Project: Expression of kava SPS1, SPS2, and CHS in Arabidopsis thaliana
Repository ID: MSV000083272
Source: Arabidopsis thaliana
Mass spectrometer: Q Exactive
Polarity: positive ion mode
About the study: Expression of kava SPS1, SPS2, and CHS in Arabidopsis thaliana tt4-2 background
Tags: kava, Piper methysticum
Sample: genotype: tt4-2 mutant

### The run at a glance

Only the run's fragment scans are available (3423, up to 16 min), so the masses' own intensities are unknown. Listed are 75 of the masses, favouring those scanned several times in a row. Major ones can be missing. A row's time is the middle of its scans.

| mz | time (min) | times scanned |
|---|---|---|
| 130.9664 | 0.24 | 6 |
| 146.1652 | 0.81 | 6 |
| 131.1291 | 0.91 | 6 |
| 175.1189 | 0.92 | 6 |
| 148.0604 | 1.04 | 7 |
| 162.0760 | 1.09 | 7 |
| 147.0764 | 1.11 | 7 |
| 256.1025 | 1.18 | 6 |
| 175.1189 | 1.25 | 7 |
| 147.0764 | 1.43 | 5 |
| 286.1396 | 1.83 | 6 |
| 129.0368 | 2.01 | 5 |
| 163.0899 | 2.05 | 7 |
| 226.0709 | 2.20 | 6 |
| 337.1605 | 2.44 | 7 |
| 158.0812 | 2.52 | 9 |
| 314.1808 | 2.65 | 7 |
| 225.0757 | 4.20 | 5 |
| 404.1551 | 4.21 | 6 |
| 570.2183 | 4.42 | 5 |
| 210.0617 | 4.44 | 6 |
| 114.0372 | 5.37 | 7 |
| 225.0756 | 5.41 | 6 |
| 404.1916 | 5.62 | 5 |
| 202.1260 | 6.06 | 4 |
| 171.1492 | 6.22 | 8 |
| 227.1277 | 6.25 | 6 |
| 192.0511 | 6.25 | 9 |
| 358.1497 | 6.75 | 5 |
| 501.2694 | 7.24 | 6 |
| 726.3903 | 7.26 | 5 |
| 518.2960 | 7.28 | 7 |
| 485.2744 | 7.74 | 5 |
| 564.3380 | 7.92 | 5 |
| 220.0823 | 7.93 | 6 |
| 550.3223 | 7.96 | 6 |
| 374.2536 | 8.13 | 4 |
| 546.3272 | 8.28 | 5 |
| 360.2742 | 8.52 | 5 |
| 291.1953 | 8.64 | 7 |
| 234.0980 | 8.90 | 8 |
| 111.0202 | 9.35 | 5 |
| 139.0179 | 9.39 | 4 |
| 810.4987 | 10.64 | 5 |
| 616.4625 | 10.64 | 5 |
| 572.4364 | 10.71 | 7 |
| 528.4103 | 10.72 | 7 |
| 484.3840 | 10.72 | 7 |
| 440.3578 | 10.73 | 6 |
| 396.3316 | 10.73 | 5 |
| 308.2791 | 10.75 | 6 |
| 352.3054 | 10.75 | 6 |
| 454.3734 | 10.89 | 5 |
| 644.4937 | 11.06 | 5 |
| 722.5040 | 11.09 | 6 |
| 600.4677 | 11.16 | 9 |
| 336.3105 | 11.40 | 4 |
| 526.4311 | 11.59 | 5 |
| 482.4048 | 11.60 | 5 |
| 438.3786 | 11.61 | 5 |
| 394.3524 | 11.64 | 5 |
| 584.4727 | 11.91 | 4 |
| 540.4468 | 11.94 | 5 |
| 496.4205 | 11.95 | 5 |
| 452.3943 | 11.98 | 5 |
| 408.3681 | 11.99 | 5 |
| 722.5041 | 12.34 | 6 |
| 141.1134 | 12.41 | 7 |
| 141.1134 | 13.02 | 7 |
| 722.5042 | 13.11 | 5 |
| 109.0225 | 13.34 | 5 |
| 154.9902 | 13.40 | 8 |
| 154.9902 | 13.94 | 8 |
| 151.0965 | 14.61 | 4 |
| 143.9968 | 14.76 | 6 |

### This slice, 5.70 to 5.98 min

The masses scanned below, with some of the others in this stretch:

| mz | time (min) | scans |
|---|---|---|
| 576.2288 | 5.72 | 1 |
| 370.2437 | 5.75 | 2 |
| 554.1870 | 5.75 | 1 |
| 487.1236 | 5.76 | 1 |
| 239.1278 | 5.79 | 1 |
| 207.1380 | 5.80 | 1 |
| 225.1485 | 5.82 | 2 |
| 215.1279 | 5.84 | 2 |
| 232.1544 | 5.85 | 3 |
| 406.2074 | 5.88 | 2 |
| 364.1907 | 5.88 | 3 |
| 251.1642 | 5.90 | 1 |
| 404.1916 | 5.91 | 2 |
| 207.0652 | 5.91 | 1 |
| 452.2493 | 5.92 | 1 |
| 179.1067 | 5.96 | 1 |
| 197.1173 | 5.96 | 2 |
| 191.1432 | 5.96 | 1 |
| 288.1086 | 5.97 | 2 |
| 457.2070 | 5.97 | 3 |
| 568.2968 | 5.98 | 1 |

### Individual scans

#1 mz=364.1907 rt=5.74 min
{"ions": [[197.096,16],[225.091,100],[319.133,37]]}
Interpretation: The ion is C23H26NO3+. Likely class: Benzene and substituted derivatives.
Peak formulas, by exact mass:
197.096 = C14H13O+
225.091 = C15H13O2+
319.133 = C21H19O3+ loss of C2H7N

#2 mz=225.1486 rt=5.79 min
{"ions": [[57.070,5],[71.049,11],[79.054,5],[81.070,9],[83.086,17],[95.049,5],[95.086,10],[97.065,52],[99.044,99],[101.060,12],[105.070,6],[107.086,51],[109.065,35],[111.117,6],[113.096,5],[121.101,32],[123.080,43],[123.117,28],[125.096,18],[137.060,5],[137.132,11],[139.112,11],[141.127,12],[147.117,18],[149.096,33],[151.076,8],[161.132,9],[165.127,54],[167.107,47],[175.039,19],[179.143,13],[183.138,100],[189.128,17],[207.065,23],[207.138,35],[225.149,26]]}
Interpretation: The ion is C13H21O3+.
Peak formulas, by exact mass:
57.070 = C4H9+
71.049 = C4H7O+
79.054 = C6H7+
81.070 = C6H9+
83.086 = C6H11+
95.049 = C6H7O+
95.086 = C7H11+
97.065 = C6H9O+
99.044 = C5H7O2+
101.060 = C5H9O2+
105.070 = C8H9+
107.086 = C8H11+
109.065 = C7H9O+
111.117 = C8H15+
113.096 = C7H13O+
121.101 = C9H13+
123.080 = C8H11O+
123.117 = C9H15+
125.096 = C8H13O+
137.060 = C8H9O2+ loss of C5H12O
137.132 = C10H17+ loss of C3H4O3
139.112 = C9H15O+ loss of C4H6O2
141.127 = C9H17O+ loss of C4H4O2
147.117 = C11H15+ loss of C2H6O3
149.096 = C10H13O+ loss of C3H8O2
151.076 = C9H11O2+ loss of C4H10O
161.132 = C12H17+ loss of CH2O2 + H2O
165.127 = C11H17O+ loss of C2H4O2
167.107 = C10H15O2+ loss of C3H6O
179.143 = C12H19O+ loss of CH2O2
183.138 = C11H19O2+ loss of C2H2O
189.128 = C13H17O+ loss of 2 H2O
207.138 = C13H19O2+ loss of H2O
225.149 = C13H21O3+ precursor

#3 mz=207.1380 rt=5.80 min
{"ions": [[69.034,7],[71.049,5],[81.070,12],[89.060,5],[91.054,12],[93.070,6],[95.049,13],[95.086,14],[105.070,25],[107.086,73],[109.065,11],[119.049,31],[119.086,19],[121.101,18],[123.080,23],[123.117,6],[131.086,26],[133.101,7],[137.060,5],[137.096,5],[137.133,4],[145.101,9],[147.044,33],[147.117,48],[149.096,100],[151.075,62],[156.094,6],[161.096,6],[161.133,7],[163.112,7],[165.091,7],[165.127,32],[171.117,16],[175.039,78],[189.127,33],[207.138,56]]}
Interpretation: The ion is C13H19O2+.
Candidates for C13H18O2 [M+H]+, with the chance of each:
3,5,5-trimethyl-4-[(E)-3-oxobut-1-enyl]cyclohex-2-en-1-one, CC(=O)C=CC1C(C)=CC(=O)CC1(C)C: 8%
4-Oxo-b-ionone, CC(=O)C=CC1=C(C)C(=O)CCC1(C)C: 3%
other: 89%
Peak formulas, by exact mass:
69.034 = C4H5O+
71.049 = C4H7O+
81.070 = C6H9+
91.054 = C7H7+
93.070 = C7H9+
95.049 = C6H7O+
95.086 = C7H11+
105.070 = C8H9+
107.086 = C8H11+
109.065 = C7H9O+ loss of C6H10O
119.049 = C8H7O+ loss of C5H12O
119.086 = C9H11+ loss of C4H8O2
121.101 = C9H13+ loss of C4H6O2
123.080 = C8H11O+ loss of C5H8O
123.117 = C9H15+ loss of C4H4O2
131.086 = C10H11+ loss of C3H8O2
133.101 = C10H13+ loss of C3H6O2
137.060 = C8H9O2+ loss of C5H10
137.096 = C9H13O+ loss of C4H6O
137.133 = C10H17+ loss of C3H2O2
145.101 = C11H13+ loss of C2H6O2
147.117 = C11H15+ loss of C2H4O2
149.096 = C10H13O+ loss of C3H6O
151.075 = C9H11O2+ loss of C4H8
161.096 = C11H13O+ loss of C2H6O
161.133 = C12H17+ loss of CH2O2
163.112 = C11H15O+ loss of C2H4O
165.091 = C10H13O2+ loss of C3H6
165.127 = C11H17O+ loss of C2H2O
171.117 = C13H15+ loss of 2 H2O
189.127 = C13H17O+ loss of H2O
207.138 = C13H19O2+ precursor

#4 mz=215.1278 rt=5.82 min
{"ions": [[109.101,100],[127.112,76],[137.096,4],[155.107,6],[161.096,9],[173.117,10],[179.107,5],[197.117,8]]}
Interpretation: The ion is C11H19O4+.
Peak formulas, by exact mass:
109.101 = C8H13+
127.112 = C8H15O+ loss of C3H4O3
137.096 = C9H13O+ loss of C2H6O3
155.107 = C9H15O2+ loss of C2H4O2
161.096 = C11H13O+ loss of 3 H2O
173.117 = C9H17O3+ loss of C2H2O
179.107 = C11H15O2+ loss of 2 H2O
197.117 = C11H17O3+ loss of H2O

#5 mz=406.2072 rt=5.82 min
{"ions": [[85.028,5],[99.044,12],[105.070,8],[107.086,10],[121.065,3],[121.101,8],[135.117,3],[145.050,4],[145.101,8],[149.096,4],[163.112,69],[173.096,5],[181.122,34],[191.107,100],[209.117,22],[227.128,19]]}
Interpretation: Ion C18H32NO9+, likely [M+NH4]+ of C18H28O9; structure open.
Candidates for C18H28O9 [M+NH4]+, with the chance of each:
12:4+3O fatty acyl hexoside, O=C(O)CC1CCC(=O)C1CC=CCCOC1OC(CO)C(O)C(O)C1O: 6%
CC=CC(CC1C(=O)CCC1CC(=O)O)OC1OC(CO)C(O)C(O)C1O: 5%
other: 89%
Peak formulas, by exact mass:
85.028 = C4H5O2+
99.044 = C5H7O2+
105.070 = C8H9+
107.086 = C8H11+
121.101 = C9H13+
145.050 = C6H9O4+
145.101 = C11H13+
163.112 = C11H15O+
173.096 = C12H13O+
181.122 = C11H17O2+
191.107 = C12H15O2+
209.117 = C12H17O3+
227.128 = C12H19O4+

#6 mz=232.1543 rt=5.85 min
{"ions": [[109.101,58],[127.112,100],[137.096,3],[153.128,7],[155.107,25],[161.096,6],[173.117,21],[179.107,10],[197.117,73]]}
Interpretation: The ion is C11H22NO4+.
Peak formulas, by exact mass:
109.101 = C8H13+
127.112 = C8H15O+
153.128 = C10H17O+ loss of CH5NO3
155.107 = C9H15O2+ loss of C2H7NO2
161.096 = C11H13O+
173.117 = C9H17O3+ loss of C2H5NO
179.107 = C11H15O2+ loss of 2 H2O + NH3
197.117 = C11H17O3+ loss of H2O + NH3

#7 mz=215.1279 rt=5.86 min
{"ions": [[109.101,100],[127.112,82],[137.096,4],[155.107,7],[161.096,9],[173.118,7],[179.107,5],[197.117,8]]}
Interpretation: The ion is C11H19O4+.
Peak formulas, by exact mass:
109.101 = C8H13+
127.112 = C8H15O+ loss of C3H4O3
137.096 = C9H13O+ loss of C2H6O3
155.107 = C9H15O2+ loss of C2H4O2
161.096 = C11H13O+ loss of 3 H2O
173.118 = C9H17O3+ loss of C2H2O
179.107 = C11H15O2+ loss of 2 H2O
197.117 = C11H17O3+ loss of H2O

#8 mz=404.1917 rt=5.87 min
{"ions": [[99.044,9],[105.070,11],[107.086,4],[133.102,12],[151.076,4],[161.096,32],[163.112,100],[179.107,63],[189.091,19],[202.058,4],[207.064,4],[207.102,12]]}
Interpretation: Ion C18H30NO9+, likely [M+NH4]+ of C18H26O9; structure open.
Peak formulas, by exact mass:
99.044 = C5H7O2+
105.070 = C8H9+
107.086 = C8H11+
133.102 = C10H13+
151.076 = C9H11O2+
161.096 = C11H13O+
163.112 = C11H15O+
179.107 = C11H15O2+
189.091 = C12H13O2+
207.102 = C12H15O3+

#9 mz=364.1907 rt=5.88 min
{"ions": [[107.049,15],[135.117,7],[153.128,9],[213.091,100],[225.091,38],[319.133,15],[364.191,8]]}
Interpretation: The ion is C23H26NO3+. Likely class: Benzene and substituted derivatives.
Peak formulas, by exact mass:
107.049 = C7H7O+
135.117 = C10H15+
153.128 = C10H17O+
213.091 = C14H13O2+
225.091 = C15H13O2+
319.133 = C21H19O3+ loss of C2H7N
364.191 = C23H26NO3+ precursor

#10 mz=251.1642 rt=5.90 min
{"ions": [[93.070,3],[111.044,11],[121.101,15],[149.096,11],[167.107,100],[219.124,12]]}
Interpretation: The ion is C15H23O3+.
Peak formulas, by exact mass:
111.044 = C6H7O2+
121.101 = C9H13+
149.096 = C10H13O+
167.107 = C10H15O2+ loss of C5H8O

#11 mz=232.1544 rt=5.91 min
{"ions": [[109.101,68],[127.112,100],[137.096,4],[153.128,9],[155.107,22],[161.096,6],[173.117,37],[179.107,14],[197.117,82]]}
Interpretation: The ion is C11H22NO4+.
Peak formulas, by exact mass:
109.101 = C8H13+
127.112 = C8H15O+
137.096 = C9H13O+
153.128 = C10H17O+ loss of CH5NO3
155.107 = C9H15O2+ loss of C2H7NO2
161.096 = C11H13O+
173.117 = C9H17O3+ loss of C2H5NO
179.107 = C11H15O2+ loss of 2 H2O + NH3
197.117 = C11H17O3+ loss of H2O + NH3

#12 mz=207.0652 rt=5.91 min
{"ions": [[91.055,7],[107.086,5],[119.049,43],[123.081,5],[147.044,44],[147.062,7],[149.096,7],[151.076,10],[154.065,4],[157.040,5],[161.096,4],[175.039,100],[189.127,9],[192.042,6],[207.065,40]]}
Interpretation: The ion is C11H11O4+.
Peak formulas, by exact mass:
91.055 = C7H7+
107.086 = C8H11+ loss of C3O4
119.049 = C8H7O+ loss of C3H4O3
123.081 = C8H11O+ loss of C3O3
147.044 = C9H7O2+ loss of C2H4O2
151.076 = C9H11O2+ loss of C2O2
175.039 = C10H7O3+ loss of CH4O
207.065 = C11H11O4+ precursor

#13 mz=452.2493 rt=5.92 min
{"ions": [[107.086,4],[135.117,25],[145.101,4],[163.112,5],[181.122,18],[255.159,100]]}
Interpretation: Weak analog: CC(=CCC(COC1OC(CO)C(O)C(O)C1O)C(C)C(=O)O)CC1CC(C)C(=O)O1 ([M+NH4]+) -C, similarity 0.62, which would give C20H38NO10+. Candidate ion formulas, none certain: C20H38NO10+, score 0.88. Top candidate: [M+NH4]+ of C20H34O10. Under C20H38NO10+: assigned ions: 255.159 C14H23O4+, 181.122 C11H17O2+, 163.112 C11H15O+, 135.117 C10H15+.

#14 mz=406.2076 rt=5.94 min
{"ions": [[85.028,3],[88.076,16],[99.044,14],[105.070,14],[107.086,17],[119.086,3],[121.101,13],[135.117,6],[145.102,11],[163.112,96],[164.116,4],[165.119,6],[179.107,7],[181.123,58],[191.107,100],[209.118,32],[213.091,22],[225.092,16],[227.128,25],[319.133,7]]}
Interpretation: Ion C18H32NO9+, likely [M+NH4]+ of C18H28O9; structure open.
Candidates for C18H28O9 [M+NH4]+, with the chance of each:
12:4+3O fatty acyl hexoside, O=C(O)CC1CCC(=O)C1CC=CCCOC1OC(CO)C(O)C(O)C1O: 6%
CC=CC(CC1C(=O)CCC1CC(=O)O)OC1OC(CO)C(O)C(O)C1O: 5%
other: 89%
Peak formulas, by exact mass:
99.044 = C5H7O2+
105.070 = C8H9+
107.086 = C8H11+
121.101 = C9H13+
135.117 = C10H15+
145.102 = C11H13+
163.112 = C11H15O+
179.107 = C11H15O2+
181.123 = C11H17O2+
191.107 = C12H15O2+
209.118 = C12H17O3+
213.091 = C14H13O2+
227.128 = C12H19O4+

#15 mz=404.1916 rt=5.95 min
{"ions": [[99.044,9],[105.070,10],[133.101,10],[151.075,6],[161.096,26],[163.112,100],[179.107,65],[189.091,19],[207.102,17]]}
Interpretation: Ion C18H30NO9+, likely [M+NH4]+ of C18H26O9; structure open.
Peak formulas, by exact mass:
99.044 = C5H7O2+
105.070 = C8H9+
133.101 = C10H13+
151.075 = C9H11O2+
161.096 = C11H13O+
163.112 = C11H15O+
179.107 = C11H15O2+
189.091 = C12H13O2+
207.102 = C12H15O3+

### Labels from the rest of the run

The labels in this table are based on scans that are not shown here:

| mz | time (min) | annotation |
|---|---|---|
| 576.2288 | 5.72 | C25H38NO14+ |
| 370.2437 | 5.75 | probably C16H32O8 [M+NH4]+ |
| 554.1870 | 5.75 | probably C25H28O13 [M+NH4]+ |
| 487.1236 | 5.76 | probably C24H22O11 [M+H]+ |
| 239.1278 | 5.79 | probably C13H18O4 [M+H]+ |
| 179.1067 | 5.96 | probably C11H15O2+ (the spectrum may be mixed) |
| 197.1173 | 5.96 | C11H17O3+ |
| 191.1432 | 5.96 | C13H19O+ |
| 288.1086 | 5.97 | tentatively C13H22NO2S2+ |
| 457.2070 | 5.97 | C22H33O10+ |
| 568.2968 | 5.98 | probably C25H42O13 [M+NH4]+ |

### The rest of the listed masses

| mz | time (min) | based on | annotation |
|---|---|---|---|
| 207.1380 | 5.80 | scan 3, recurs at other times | C13H19O2+ (perhaps background, or a peak's tail) |
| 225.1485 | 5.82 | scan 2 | C13H21O3+ |
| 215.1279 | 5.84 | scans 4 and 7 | C11H19O4+ |
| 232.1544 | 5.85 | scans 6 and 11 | C11H22NO4+ |
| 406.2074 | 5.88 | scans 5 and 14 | probably C18H28O9 [M+NH4]+ |
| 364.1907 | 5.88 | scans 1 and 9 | C23H26NO3+ |
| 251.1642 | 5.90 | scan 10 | C15H23O3+ |
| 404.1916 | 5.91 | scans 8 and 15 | probably C18H26O9 [M+NH4]+ |
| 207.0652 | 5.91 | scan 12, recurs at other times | C11H11O4+ (perhaps background, or a peak's tail) |
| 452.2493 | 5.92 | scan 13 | unknown |